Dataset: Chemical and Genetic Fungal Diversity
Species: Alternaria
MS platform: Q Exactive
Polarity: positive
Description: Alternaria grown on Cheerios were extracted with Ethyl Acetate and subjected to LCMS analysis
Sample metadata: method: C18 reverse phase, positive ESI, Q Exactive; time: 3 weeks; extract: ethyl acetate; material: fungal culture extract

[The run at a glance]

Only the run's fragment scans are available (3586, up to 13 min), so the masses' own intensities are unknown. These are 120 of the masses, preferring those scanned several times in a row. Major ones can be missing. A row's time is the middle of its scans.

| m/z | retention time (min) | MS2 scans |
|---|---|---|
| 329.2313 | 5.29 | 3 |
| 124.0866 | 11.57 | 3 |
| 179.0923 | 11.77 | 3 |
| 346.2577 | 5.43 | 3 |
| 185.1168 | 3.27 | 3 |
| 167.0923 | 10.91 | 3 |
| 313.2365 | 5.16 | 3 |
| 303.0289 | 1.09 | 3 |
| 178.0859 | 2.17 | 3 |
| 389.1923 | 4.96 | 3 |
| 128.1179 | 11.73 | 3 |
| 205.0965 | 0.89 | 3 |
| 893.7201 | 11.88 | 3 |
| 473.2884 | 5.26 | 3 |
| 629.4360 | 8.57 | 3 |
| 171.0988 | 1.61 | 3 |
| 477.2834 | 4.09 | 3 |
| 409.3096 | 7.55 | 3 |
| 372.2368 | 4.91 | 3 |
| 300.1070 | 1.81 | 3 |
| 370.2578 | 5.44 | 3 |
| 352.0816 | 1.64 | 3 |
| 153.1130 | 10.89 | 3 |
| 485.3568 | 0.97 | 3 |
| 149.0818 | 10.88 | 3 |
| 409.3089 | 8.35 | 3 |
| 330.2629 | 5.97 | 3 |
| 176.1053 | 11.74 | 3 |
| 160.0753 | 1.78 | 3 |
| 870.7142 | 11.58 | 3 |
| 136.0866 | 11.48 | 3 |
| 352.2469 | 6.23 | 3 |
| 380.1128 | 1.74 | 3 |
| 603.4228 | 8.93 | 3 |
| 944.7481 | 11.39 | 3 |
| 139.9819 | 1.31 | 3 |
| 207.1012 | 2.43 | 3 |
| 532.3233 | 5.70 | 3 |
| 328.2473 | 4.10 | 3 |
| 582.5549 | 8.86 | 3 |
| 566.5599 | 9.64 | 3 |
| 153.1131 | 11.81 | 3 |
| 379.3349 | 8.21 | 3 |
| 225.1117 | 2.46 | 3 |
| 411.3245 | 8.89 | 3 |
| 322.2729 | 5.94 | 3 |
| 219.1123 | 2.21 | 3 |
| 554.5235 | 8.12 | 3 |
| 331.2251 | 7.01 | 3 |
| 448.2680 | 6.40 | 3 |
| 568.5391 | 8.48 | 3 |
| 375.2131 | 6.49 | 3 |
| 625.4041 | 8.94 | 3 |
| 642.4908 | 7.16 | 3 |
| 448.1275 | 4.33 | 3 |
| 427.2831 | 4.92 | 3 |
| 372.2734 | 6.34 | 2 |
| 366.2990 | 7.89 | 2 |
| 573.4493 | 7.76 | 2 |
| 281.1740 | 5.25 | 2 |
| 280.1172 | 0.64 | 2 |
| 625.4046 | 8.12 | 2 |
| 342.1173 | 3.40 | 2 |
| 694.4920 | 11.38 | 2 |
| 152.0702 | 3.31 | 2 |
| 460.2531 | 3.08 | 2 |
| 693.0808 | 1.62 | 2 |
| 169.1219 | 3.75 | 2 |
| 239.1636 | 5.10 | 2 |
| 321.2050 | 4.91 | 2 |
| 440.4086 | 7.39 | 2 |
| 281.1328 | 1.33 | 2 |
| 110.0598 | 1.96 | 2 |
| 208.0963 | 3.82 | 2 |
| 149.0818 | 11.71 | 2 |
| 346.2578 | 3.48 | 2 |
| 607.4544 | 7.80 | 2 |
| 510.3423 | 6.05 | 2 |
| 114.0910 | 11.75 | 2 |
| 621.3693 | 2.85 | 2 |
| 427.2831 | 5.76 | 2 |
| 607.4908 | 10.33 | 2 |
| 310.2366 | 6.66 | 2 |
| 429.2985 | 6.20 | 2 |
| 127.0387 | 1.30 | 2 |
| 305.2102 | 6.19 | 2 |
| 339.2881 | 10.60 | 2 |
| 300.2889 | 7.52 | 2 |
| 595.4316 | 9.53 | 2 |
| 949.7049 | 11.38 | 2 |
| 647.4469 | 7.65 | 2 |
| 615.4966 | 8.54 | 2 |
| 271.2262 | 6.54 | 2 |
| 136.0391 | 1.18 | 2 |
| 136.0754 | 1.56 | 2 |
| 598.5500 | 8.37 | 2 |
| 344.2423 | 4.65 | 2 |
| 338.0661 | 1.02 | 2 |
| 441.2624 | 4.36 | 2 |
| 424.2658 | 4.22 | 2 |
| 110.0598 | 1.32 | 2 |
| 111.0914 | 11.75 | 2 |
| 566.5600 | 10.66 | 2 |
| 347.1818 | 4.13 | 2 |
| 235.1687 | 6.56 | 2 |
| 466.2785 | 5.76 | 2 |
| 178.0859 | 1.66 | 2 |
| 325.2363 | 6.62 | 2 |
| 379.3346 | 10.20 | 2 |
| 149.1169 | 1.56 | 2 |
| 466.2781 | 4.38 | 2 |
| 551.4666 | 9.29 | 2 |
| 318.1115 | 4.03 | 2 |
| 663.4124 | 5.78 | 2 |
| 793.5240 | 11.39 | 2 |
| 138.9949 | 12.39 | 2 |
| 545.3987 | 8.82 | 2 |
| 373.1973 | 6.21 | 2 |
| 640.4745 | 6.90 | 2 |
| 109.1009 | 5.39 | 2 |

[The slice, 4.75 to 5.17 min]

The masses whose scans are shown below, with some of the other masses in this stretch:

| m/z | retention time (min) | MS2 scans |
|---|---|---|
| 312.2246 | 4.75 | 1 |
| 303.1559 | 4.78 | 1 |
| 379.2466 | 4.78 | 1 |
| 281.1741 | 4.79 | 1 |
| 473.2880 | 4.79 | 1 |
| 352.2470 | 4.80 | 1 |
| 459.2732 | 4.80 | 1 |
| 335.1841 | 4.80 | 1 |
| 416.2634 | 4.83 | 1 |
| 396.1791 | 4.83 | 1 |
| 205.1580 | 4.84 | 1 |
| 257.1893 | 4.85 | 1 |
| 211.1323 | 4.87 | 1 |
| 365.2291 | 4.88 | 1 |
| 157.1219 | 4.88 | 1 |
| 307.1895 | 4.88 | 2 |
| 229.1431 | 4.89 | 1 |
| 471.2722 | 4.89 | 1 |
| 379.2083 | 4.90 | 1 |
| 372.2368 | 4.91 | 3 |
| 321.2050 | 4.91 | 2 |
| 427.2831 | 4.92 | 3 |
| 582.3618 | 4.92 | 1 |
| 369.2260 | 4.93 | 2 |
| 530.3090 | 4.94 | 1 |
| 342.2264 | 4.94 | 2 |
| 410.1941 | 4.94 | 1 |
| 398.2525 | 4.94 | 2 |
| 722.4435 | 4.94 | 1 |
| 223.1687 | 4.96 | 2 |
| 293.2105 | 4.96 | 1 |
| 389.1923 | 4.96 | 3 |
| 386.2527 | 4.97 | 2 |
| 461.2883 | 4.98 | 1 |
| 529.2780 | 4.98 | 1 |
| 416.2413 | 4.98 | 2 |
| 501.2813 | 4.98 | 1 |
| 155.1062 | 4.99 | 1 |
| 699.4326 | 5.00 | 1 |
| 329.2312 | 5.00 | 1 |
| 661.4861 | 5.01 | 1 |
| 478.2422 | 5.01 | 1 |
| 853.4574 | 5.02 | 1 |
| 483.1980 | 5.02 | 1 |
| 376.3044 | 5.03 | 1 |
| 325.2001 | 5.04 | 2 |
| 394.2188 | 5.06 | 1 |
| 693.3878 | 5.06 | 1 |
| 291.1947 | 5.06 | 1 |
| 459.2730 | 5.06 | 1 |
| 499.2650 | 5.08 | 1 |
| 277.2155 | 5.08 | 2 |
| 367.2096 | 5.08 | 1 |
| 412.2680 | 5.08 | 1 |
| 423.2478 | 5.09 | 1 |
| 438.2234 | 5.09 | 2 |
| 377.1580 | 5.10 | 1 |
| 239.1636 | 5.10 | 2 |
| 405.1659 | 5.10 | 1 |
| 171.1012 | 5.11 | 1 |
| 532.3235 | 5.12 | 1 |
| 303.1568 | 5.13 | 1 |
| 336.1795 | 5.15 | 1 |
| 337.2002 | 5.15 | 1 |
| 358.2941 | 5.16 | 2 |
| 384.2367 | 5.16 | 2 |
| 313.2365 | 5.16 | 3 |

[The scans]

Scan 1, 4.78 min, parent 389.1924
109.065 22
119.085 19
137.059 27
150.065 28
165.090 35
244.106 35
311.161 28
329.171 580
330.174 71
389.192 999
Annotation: C20H30NaO6+; most likely C20H30O6 as [M+Na]+. No structure assigned. Confidence 0.96.
Assigned peaks:
  137.059 C8H9O2+
  165.090 C10H13O2+
  311.161 C18H24NaO3+ loss of C2H6O3
  329.171 C18H26NaO4+ loss of C2H4O2
  389.192 precursor
Structure candidates for C20H30O6 [M+Na]+, most likely first:
  CC=CC(CC1C(=O)C=CC1(O)CCCCCCCC(=O)O)OC(C)=O, p=0.19
  CCC1=C(COC(C)=O)C(=O)C(C)(C=C(C)C(OC(C)=O)C(C)CC)O1, p=0.10
  not listed, p=0.71

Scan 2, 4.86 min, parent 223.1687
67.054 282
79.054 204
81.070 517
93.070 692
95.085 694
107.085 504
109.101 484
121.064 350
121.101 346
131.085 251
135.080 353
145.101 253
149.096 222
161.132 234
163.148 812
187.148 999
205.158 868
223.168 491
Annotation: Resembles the [M+H-H2O]+ spectrum of 5-hydroxyculmorin (CC1(C)C(O)CCC2(C)C3C(O)CC2(C)C(O)C31, m/z 237.1849); the precursor differs by -CH2. That gives C14H23O2+. The formula is firmer than the structure.
Assigned peaks:
  67.054 C5H7+
  79.054 C6H7+
  81.070 C6H9+
  93.070 C7H9+
  95.085 C7H11+
  107.085 C8H11+
  109.101 C8H13+
  121.064 C8H9O+
  135.080 C9H11O+ loss of C5H12O
  145.101 C11H13+
  149.096 C10H13O+ loss of C4H10O
  161.132 C12H17+ loss of C2H6O2
  163.148 C12H19+ loss of C2H4O2
  187.148 C14H19+ loss of 2 H2O
  205.158 C14H21O+ loss of H2O
  223.168 precursor

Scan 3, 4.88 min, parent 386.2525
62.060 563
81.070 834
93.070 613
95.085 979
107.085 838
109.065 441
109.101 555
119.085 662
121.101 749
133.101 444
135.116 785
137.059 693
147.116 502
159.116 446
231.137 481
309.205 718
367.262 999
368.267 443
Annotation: Tentative composition C20H36NO6+. Confidence 0.82.
Assigned peaks:
  81.070 C6H9+
  93.070 C7H9+
  95.085 C7H11+
  107.085 C8H11+
  109.065 C7H9O+
  109.101 C8H13+
  119.085 C9H11+
  135.116 C10H15+
  137.059 C8H9O2+
  147.116 C11H15+
  159.116 C12H15+
  309.205 C18H29O4+ loss of C2H7NO2

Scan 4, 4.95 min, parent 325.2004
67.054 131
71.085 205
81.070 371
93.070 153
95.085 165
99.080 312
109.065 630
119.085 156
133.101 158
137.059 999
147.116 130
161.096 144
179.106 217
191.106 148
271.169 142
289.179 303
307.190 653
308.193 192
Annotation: Ion formula C18H29O5+; adduct and structure open. Confidence 0.93.
Assigned peaks:
  67.054 C5H7+
  71.085 C5H11+
  81.070 C6H9+
  93.070 C7H9+
  95.085 C7H11+
  99.080 C6H11O+
  109.065 C7H9O+
  119.085 C9H11+
  137.059 C8H9O2+
  147.116 C11H15+
  161.096 C11H13O+
  179.106 C11H15O2+
  191.106 C12H15O2+
  271.169 C18H23O2+ loss of 3 H2O
  289.179 C18H25O3+ loss of 2 H2O
  307.190 C18H27O4+ loss of H2O

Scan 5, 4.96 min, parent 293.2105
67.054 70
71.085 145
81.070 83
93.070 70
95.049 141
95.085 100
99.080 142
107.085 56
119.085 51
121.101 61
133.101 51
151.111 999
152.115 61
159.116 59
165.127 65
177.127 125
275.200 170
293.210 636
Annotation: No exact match. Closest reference: FA 18:3;O ([M+H]+ 295.2268), shifted by -2.0157 (-H2). So [M+H]+ of C18H28O3. Treat the relationship as a lead only.
Assigned peaks:
  67.054 C5H7+
  71.085 C5H11+
  81.070 C6H9+
  93.070 C7H9+
  95.049 C6H7O+
  95.085 C7H11+
  99.080 C6H11O+
  107.085 C8H11+
  119.085 C9H11+
  151.111 C10H15O+
  159.116 C12H15+
  165.127 C11H17O+
  177.127 C12H17O+
  275.200 C18H27O2+ loss of H2O
  293.210 precursor

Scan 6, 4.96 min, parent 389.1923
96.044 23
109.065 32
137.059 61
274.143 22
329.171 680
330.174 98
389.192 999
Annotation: C20H30NaO6+; most likely C20H30O6 as [M+Na]+. No structure assigned. Confidence 0.94.
Assigned peaks:
  109.065 C7H9O+
  137.059 C8H9O2+
  329.171 C18H26NaO4+ loss of C2H4O2
  389.192 precursor

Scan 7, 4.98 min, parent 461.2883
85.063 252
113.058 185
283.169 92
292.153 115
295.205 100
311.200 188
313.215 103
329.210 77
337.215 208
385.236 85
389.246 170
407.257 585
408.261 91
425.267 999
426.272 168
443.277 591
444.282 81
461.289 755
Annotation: C27H41O6+; most likely C27H40O6 as [M+H]+. No structure assigned. Confidence 0.78. Class: Steroids and steroid derivatives.
Assigned peaks:
  283.169 C19H23O2+
  295.205 C21H27O+
  311.200 C21H27O2+
  313.215 C21H29O2+
  329.210 C21H29O3+
  385.236 C24H33O4+ loss of C3H8O2
  389.246 C27H33O2+
  407.257 C27H35O3+ loss of 3 H2O
  425.267 C27H37O4+ loss of 2 H2O
  443.277 C27H39O5+ loss of H2O
  461.289 precursor

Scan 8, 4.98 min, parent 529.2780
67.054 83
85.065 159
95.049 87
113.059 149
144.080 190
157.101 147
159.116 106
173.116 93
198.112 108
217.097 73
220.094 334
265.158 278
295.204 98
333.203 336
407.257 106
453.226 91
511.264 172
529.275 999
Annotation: Tentative composition C30H41O8+. Confidence 0.81.
Assigned peaks:
  67.054 C5H7+
  85.065 C5H9O+
  95.049 C6H7O+
  113.059 C6H9O2+
  157.101 C12H13+
  159.116 C12H15+
  173.116 C9H17O3+
  265.158 C19H21O+
  295.204 C21H27O+
  407.257 C27H35O3+
  453.226 C27H33O6+ loss of C3H8O2
  529.275 precursor

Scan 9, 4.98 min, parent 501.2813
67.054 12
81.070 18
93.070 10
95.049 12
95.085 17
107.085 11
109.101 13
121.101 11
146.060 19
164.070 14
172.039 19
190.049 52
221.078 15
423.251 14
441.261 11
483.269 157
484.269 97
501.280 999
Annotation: C27H42NaO7+; most likely C27H42O7 as [M+Na]+. No structure assigned. Confidence 0.88.
Assigned peaks:
  67.054 C5H7+
  81.070 C6H9+
  93.070 C7H9+
  95.049 C6H7O+
  95.085 C7H11+
  107.085 C8H11+
  109.101 C8H13+
  221.078 C10H14NaO4+
  423.251 C27H35O4+
  483.269 C27H40NaO6+ loss of H2O
  501.280 precursor

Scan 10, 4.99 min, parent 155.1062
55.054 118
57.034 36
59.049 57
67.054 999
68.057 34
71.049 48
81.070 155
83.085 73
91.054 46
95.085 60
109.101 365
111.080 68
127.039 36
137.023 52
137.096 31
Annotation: Ion formula C9H15O2+; adduct and structure open. Confidence 1.00.
Assigned peaks:
  55.054 C4H7+
  59.049 C3H7O+ loss of C6H8O
  67.054 C5H7+ loss of C4H8O2
  71.049 C4H7O+ loss of C5H8O
  81.070 C6H9+ loss of C3H6O2
  83.085 C6H11+ loss of C3H4O2
  91.054 C7H7+
  95.085 C7H11+ loss of C2H4O2
  109.101 C8H13+ loss of CH2O2
  111.080 C7H11O+ loss of C2H4O

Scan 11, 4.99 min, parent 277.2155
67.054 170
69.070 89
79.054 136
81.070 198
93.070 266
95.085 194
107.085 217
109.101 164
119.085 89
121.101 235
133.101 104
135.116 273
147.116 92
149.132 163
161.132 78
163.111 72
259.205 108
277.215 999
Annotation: Ion formula C18H29O2+; adduct and structure open. Confidence 1.00.
Assigned peaks:
  67.054 C5H7+
  69.070 C5H9+
  79.054 C6H7+
  81.070 C6H9+
  93.070 C7H9+
  95.085 C7H11+
  107.085 C8H11+
  109.101 C8H13+
  119.085 C9H11+
  135.116 C10H15+
  147.116 C11H15+
  149.132 C11H17+
  161.132 C12H17+
  163.111 C11H15O+
  259.205 C18H27O+ loss of H2O
  277.215 precursor

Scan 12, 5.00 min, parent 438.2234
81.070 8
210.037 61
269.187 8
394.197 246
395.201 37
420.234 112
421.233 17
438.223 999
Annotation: C24H33NNaO5+; most likely C24H33NO5 as [M+Na]+. No structure assigned. Confidence 0.93.
Assigned peaks:
  210.037 C7H9NNaO5+
  394.197 C22H29NNaO4+ loss of C2H4O
  438.223 precursor

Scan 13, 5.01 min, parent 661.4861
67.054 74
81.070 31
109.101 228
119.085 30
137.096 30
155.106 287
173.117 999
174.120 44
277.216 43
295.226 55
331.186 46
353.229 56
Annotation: Ion formula C36H69O10+; adduct and structure open. Confidence 0.92.
Assigned peaks:
  67.054 C5H7+
  109.101 C8H13+
  155.106 C9H15O2+
  173.117 C9H17O3+
  277.216 C18H29O2+
  295.226 C18H31O3+

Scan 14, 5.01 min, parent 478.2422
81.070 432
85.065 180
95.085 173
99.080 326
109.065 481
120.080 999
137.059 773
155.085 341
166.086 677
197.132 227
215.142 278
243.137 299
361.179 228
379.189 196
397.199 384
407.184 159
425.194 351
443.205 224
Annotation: Ion formula C25H36NO8+; adduct and structure open. Confidence 0.96.
Assigned peaks:
  81.070 C6H9+
  85.065 C5H9O+
  95.085 C7H11+
  99.080 C6H11O+
  109.065 C7H9O+
  137.059 C8H9O2+
  155.085 C12H11+
  166.086 C9H12NO2+
  197.132 C15H17+
  215.142 C15H19O+
  243.137 C16H19O2+
  361.179 C24H25O3+
  379.189 C24H27O4+
  397.199 C24H29O5+
  407.184 C25H27O5+
  425.194 C25H29O6+ loss of 2 H2O + NH3
  443.205 C25H31O7+ loss of H2O + NH3

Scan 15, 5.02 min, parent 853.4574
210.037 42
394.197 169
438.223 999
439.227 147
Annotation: Appears at about the same time as scan 12, and together they fit one molecule, C24H33NO5, as [M+Na]+ there and [2M+Na]+ here. That would make the ion C48H66N2NaO10+.
Assigned peaks:
  210.037 C7H9NNaO5+
  394.197 C22H29NNaO4+
  438.223 C24H33NNaO5+

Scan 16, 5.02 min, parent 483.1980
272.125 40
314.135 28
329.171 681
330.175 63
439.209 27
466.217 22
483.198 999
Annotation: C25H32NaO8+; most likely C25H32O8 as [M+Na]+. No structure assigned. Confidence 0.97.
Assigned peaks:
  329.171 C18H26NaO4+
  439.209 C24H32NaO6+ loss of CO2
  483.198 precursor

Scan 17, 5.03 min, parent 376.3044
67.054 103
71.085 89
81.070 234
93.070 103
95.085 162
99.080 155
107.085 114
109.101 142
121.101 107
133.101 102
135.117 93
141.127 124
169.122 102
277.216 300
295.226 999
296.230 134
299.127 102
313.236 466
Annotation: C20H42NO5+; most likely C20H38O5 as [M+NH4]+. No structure assigned. Confidence 0.93. Class: Fatty Acyls.
Assigned peaks:
  67.054 C5H7+
  71.085 C5H11+
  81.070 C6H9+
  93.070 C7H9+
  95.085 C7H11+
  99.080 C6H11O+
  107.085 C8H11+
  109.101 C8H13+
  135.117 C10H15+
  141.127 C9H17O+
  169.122 C10H17O2+
  277.216 C18H29O2+
  295.226 C18H31O3+
  313.236 C18H33O4+

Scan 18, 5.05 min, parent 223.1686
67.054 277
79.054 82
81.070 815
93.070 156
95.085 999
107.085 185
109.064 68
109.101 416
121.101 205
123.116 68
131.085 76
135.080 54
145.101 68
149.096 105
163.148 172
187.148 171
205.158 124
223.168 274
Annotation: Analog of FA 18:3; mass difference -56.0626, -C4H8. Formula C14H22O2, [M+H]+. Reads as C4H8 fewer (shorter chain). The link is tentative.
Assigned peaks:
  67.054 C5H7+
  79.054 C6H7+
  81.070 C6H9+
  93.070 C7H9+
  95.085 C7H11+
  107.085 C8H11+
  109.064 C7H9O+
  109.101 C8H13+
  123.116 C9H15+
  135.080 C9H11O+ loss of C5H12O
  145.101 C11H13+
  149.096 C10H13O+ loss of C4H10O
  163.148 C12H19+ loss of C2H4O2
  187.148 C14H19+ loss of 2 H2O
  205.158 C14H21O+ loss of H2O
  223.168 precursor

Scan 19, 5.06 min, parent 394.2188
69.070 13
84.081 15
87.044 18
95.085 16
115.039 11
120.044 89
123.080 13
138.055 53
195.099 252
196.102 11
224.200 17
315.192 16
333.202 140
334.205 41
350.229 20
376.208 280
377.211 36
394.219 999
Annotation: C19H33NNaO6+; most likely C19H33NO6 as [M+Na]+. No structure assigned. Confidence 0.92.
Assigned peaks:
  69.070 C5H9+
  84.081 C5H10N+
  87.044 C4H7O2+
  95.085 C7H11+
  120.044 C7H6NO+
  123.080 C8H11O+
  138.055 C7H8NO2+
  195.099 C9H16NaO3+
  224.200 C14H26NO+
  315.192 C18H28NaO3+ loss of CH5NO3
  333.202 C18H30NaO4+ loss of CH3NO2
  350.229 C18H33NNaO4+ loss of CO2
  376.208 C19H31NNaO5+ loss of H2O
  394.219 precursor

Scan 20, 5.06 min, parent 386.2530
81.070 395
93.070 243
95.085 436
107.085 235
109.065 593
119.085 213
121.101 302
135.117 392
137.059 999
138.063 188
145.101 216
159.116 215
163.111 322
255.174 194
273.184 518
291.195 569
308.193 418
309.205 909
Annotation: C20H36NO6+; most likely C20H32O6 as [M+NH4]+. No structure assigned. Confidence 0.97.
Assigned peaks:
  81.070 C6H9+
  93.070 C7H9+
  95.085 C7H11+
  107.085 C8H11+
  109.065 C7H9O+
  119.085 C9H11+
  135.117 C10H15+
  137.059 C8H9O2+
  145.101 C11H13+
  159.116 C12H15+
  163.111 C11H15O+
  255.174 C18H23O+
  273.184 C18H25O2+
  291.195 C18H27O3+
  309.205 C18H29O4+ loss of C2H7NO2

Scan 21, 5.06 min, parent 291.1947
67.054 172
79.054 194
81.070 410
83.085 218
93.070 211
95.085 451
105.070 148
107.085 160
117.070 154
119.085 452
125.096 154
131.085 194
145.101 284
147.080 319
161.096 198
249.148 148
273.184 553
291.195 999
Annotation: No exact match. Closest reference: FA 18:2;O3 ([M+H-2H2O]+ 293.2111), shifted by -2.0157 (-H2). That gives C18H27O3+. The link is tentative.
Assigned peaks:
  67.054 C5H7+
  79.054 C6H7+
  81.070 C6H9+
  83.085 C6H11+
  93.070 C7H9+
  95.085 C7H11+
  105.070 C8H9+
  107.085 C8H11+
  117.070 C9H9+
  119.085 C9H11+
  125.096 C8H13O+
  131.085 C10H11+
  145.101 C11H13+
  147.080 C10H11O+
  161.096 C11H13O+
  273.184 C18H25O2+ loss of H2O
  291.195 precursor

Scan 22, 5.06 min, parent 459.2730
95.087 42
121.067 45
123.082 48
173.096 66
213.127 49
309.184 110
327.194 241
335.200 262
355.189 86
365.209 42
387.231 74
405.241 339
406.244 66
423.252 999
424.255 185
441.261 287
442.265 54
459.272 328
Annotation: Ion formula C27H39O6+; adduct and structure open. Confidence 0.99. Class: Steroids and steroid derivatives.
Assigned peaks:
  173.096 C12H13O+
  213.127 C15H17O+
  309.184 C21H25O2+
  327.194 C21H27O3+
  355.189 C22H27O4+
  365.209 C24H29O3+
  387.231 C27H31O2+
  405.241 C27H33O3+ loss of 3 H2O
  423.252 C27H35O4+ loss of 2 H2O
  441.261 C27H37O5+ loss of H2O
  459.272 precursor

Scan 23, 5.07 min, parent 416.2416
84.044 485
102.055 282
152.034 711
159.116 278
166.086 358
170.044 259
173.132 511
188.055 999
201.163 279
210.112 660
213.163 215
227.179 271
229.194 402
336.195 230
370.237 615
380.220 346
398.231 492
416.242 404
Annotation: C24H34NO5+; most likely C24H33NO5 as [M+H]+. No structure assigned. Confidence 0.99.
Assigned peaks:
  84.044 C4H6NO+
  102.055 C4H8NO2+
  152.034 C7H6NO3+
  159.116 C12H15+
  166.086 C9H12NO2+
  170.044 C7H8NO4+
  173.132 C13H17+
  188.055 C7H10NO5+
  201.163 C15H21+
  210.112 C11H16NO3+
  213.163 C16H21+
  227.179 C17H23+
  229.194 C17H25+
  336.195 C22H26NO2+
  370.237 C23H32NO3+ loss of CH2O2
  380.220 C24H30NO3+ loss of 2 H2O
  398.231 C24H32NO4+ loss of H2O
  416.242 precursor

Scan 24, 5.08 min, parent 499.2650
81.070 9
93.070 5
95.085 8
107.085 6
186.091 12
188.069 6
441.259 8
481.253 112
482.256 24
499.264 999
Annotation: Ion formula C27H40NaO7+; adduct and structure open. Confidence 0.94.
Assigned peaks:
  81.070 C6H9+
  93.070 C7H9+
  95.085 C7H11+
  107.085 C8H11+
  441.259 C25H38NaO5+ loss of C2H2O2
  481.253 C27H38NaO6+ loss of H2O
  499.264 precursor
Structure candidates for C27H40O7 [M+Na]+, most likely first:
  lucidenic acid C, CC(CCC(=O)O)C1CC(=O)C2(C)C3=C(C(=O)C(O)C12C)C1(C)CCC(O)C(C)(C)C1CC3O, p=0.12
  not listed, p=0.88

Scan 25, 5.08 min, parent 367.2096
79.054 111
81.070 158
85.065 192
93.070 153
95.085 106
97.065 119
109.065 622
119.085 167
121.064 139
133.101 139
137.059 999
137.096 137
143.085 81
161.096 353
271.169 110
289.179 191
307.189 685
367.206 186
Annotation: Ion formula C20H31O6+; adduct and structure open. Confidence 1.00.
Assigned peaks:
  79.054 C6H7+
  81.070 C6H9+
  85.065 C5H9O+
  93.070 C7H9+
  95.085 C7H11+
  97.065 C6H9O+
  109.065 C7H9O+
  119.085 C9H11+
  121.064 C8H9O+
  137.059 C8H9O2+
  137.096 C9H13O+
  143.085 C11H11+
  161.096 C11H13O+
  271.169 C18H23O2+
  289.179 C18H25O3+ loss of C2H6O3
  307.189 C18H27O4+ loss of C2H4O2
  367.206 precursor

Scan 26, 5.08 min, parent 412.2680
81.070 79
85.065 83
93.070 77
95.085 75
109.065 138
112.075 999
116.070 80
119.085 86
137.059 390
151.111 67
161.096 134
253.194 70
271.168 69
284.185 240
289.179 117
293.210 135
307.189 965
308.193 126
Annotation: Ion formula C22H38NO6+; adduct and structure open. This scan alone may not settle the call. Confidence 0.92.
Assigned peaks:
  81.070 C6H9+
  85.065 C5H9O+
  93.070 C7H9+
  95.085 C7H11+
  109.065 C7H9O+
  112.075 C6H10NO+
  116.070 C5H10NO2+
  119.085 C9H11+
  137.059 C8H9O2+
  151.111 C10H15O+
  161.096 C11H13O+
  253.194 C19H25+
  284.185 C15H26NO4+
  293.210 C18H29O3+
  307.189 C18H27O4+

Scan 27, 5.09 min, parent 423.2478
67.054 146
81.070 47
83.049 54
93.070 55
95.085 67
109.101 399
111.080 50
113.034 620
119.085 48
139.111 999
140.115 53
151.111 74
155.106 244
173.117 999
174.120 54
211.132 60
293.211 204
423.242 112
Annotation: Tentative composition C25H36NaO4+. Another ion of the same compound would help confirm this. Confidence 0.54.
Assigned peaks:
  67.054 C5H7+
  81.070 C6H9+
  83.049 C5H7O+
  93.070 C7H9+
  95.085 C7H11+
  109.101 C8H13+
  111.080 C7H11O+
  119.085 C9H11+
  139.111 C9H15O+
  151.111 C10H15O+
  155.106 C9H15O2+
  173.117 C9H17O3+
  211.132 C12H19O3+
  293.211 C18H29O3+

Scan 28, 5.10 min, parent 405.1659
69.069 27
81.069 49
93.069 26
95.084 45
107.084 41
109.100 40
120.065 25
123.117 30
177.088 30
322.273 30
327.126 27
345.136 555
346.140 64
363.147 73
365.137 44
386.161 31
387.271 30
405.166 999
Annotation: Ion formula C20H30KO6+; adduct and structure open. Another ion of the same compound would help confirm this.

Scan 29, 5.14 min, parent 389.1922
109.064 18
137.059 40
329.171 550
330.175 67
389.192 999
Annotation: C20H30NaO6+; most likely C20H30O6 as [M+Na]+. No structure assigned. Confidence 0.99.
Assigned peaks:
  137.059 C8H9O2+
  329.171 C18H26NaO4+ loss of C2H4O2
  389.192 precursor
Structure candidates for C20H30O6 [M+Na]+, most likely first:
  CC=CC(CC1C(=O)C=CC1(O)CCCCCCCC(=O)O)OC(C)=O, p=0.19
  CCC1=C(COC(C)=O)C(=O)C(C)(C=C(C)C(OC(C)=O)C(C)CC)O1, p=0.10
  not listed, p=0.71

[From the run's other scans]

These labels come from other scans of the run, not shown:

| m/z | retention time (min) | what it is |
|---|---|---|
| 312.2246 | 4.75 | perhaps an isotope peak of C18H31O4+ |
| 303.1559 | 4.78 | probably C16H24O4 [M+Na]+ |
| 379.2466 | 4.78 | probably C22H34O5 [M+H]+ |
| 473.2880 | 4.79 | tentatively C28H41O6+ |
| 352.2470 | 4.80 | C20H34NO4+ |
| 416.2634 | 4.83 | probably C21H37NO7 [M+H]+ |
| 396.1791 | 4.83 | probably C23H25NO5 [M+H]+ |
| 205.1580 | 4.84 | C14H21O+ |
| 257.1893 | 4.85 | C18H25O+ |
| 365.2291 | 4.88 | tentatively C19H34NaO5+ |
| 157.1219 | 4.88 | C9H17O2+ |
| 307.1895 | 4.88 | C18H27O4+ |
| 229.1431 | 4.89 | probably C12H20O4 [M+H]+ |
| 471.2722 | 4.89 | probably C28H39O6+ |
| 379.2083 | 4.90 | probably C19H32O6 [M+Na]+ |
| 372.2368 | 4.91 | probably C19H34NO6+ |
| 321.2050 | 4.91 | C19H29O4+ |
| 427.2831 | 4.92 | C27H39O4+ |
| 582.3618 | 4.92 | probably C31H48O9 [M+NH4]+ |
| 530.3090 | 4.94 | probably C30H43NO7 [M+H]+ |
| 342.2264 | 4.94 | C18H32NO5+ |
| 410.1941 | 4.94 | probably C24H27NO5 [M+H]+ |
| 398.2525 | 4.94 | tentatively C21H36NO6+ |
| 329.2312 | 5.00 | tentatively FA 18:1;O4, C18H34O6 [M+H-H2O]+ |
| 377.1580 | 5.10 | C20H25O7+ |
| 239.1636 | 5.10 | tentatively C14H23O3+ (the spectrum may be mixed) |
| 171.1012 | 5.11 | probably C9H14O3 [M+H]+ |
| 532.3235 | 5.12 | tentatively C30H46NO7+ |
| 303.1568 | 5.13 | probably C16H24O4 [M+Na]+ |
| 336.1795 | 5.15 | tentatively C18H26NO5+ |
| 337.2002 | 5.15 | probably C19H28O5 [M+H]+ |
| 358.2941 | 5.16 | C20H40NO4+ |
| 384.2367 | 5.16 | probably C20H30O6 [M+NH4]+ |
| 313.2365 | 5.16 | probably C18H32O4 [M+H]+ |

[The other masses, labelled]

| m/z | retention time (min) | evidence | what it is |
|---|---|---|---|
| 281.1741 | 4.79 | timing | probably [M+H]+ of the molecule that gives 303.1559 (C16H24O4) |
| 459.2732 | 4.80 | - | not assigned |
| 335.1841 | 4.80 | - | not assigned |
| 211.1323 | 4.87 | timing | probably [M+H-H2O]+ of the molecule that gives 229.1431 (C12H20O4) |
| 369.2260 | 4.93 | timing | probably [M+H]+ of the molecule that gives 386.2527 (C20H32O6) |
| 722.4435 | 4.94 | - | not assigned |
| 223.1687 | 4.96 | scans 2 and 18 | probably C14H22O2 [M+H]+ |
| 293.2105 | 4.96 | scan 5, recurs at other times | probably C18H28O3 [M+H]+ (perhaps background, or a peak's tail) |
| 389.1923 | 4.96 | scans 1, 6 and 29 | probably C20H30O6 [M+Na]+ |
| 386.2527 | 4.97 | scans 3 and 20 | probably C20H32O6 [M+NH4]+ |
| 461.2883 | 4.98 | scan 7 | probably C27H40O6 [M+H]+ |
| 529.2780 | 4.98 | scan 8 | tentatively C30H41O8+ |
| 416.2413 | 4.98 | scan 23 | probably C24H33NO5 [M+H]+ |
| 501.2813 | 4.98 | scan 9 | probably C27H42O7 [M+Na]+ |
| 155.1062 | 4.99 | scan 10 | C9H15O2+ |
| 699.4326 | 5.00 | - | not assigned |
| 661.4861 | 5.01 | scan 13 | C36H69O10+ |
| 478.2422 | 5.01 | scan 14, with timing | probably [M+NH4]+ of the molecule that gives 483.1980 (C25H32O8) |
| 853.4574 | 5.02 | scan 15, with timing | probably [2M+Na]+ of the molecule that gives 416.2413 (C24H33NO5) |
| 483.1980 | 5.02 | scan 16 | probably C25H32O8 [M+Na]+ |
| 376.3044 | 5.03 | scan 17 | probably C20H38O5 [M+NH4]+ |
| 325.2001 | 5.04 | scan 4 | C18H29O5+ |
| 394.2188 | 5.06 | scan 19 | probably C19H33NO6 [M+Na]+ |
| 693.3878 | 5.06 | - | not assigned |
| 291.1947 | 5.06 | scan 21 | C18H27O3+ |
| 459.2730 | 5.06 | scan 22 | C27H39O6+ |
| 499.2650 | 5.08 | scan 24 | C27H40NaO7+ |
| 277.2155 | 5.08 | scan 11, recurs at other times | C18H29O2+ (perhaps background, or a peak's tail) |
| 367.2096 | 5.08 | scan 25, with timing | probably [M+H]+ of the molecule that gives 384.2367 (C20H30O6) |
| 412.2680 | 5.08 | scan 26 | probably C22H38NO6+ |
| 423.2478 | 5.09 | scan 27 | tentatively C25H36NaO4+ |
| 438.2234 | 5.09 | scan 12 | probably C24H33NO5 [M+Na]+ |
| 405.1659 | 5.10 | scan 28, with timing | probably [M+K]+ of the molecule that gives 384.2367 (C20H30O6) |

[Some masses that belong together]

- At 4.78 min, 2 masses probably come from one molecule, C16H24O4: 303.1559 [M+Na]+ and 281.1741 [M+H]+.
- At 4.89 min, 2 masses probably come from one molecule, C12H20O4: 229.1431 [M+H]+ and 211.1323 [M+H-H2O]+.
- At 4.97 min, 2 masses probably come from one molecule, C20H32O6: 386.2527 [M+NH4]+ and 369.2260 [M+H]+.
- At 4.98 min, 2 masses probably come from one molecule, C24H33NO5: 416.2413 [M+H]+ and 853.4574 [2M+Na]+.
- At 5.02 min, 2 masses probably come from one molecule, C25H32O8: 483.1980 [M+Na]+ and 478.2422 [M+NH4]+.
- At 5.16 min, 3 masses probably come from one molecule, C20H30O6: 384.2367 [M+NH4]+, 367.2096 [M+H]+ and 405.1659 [M+K]+.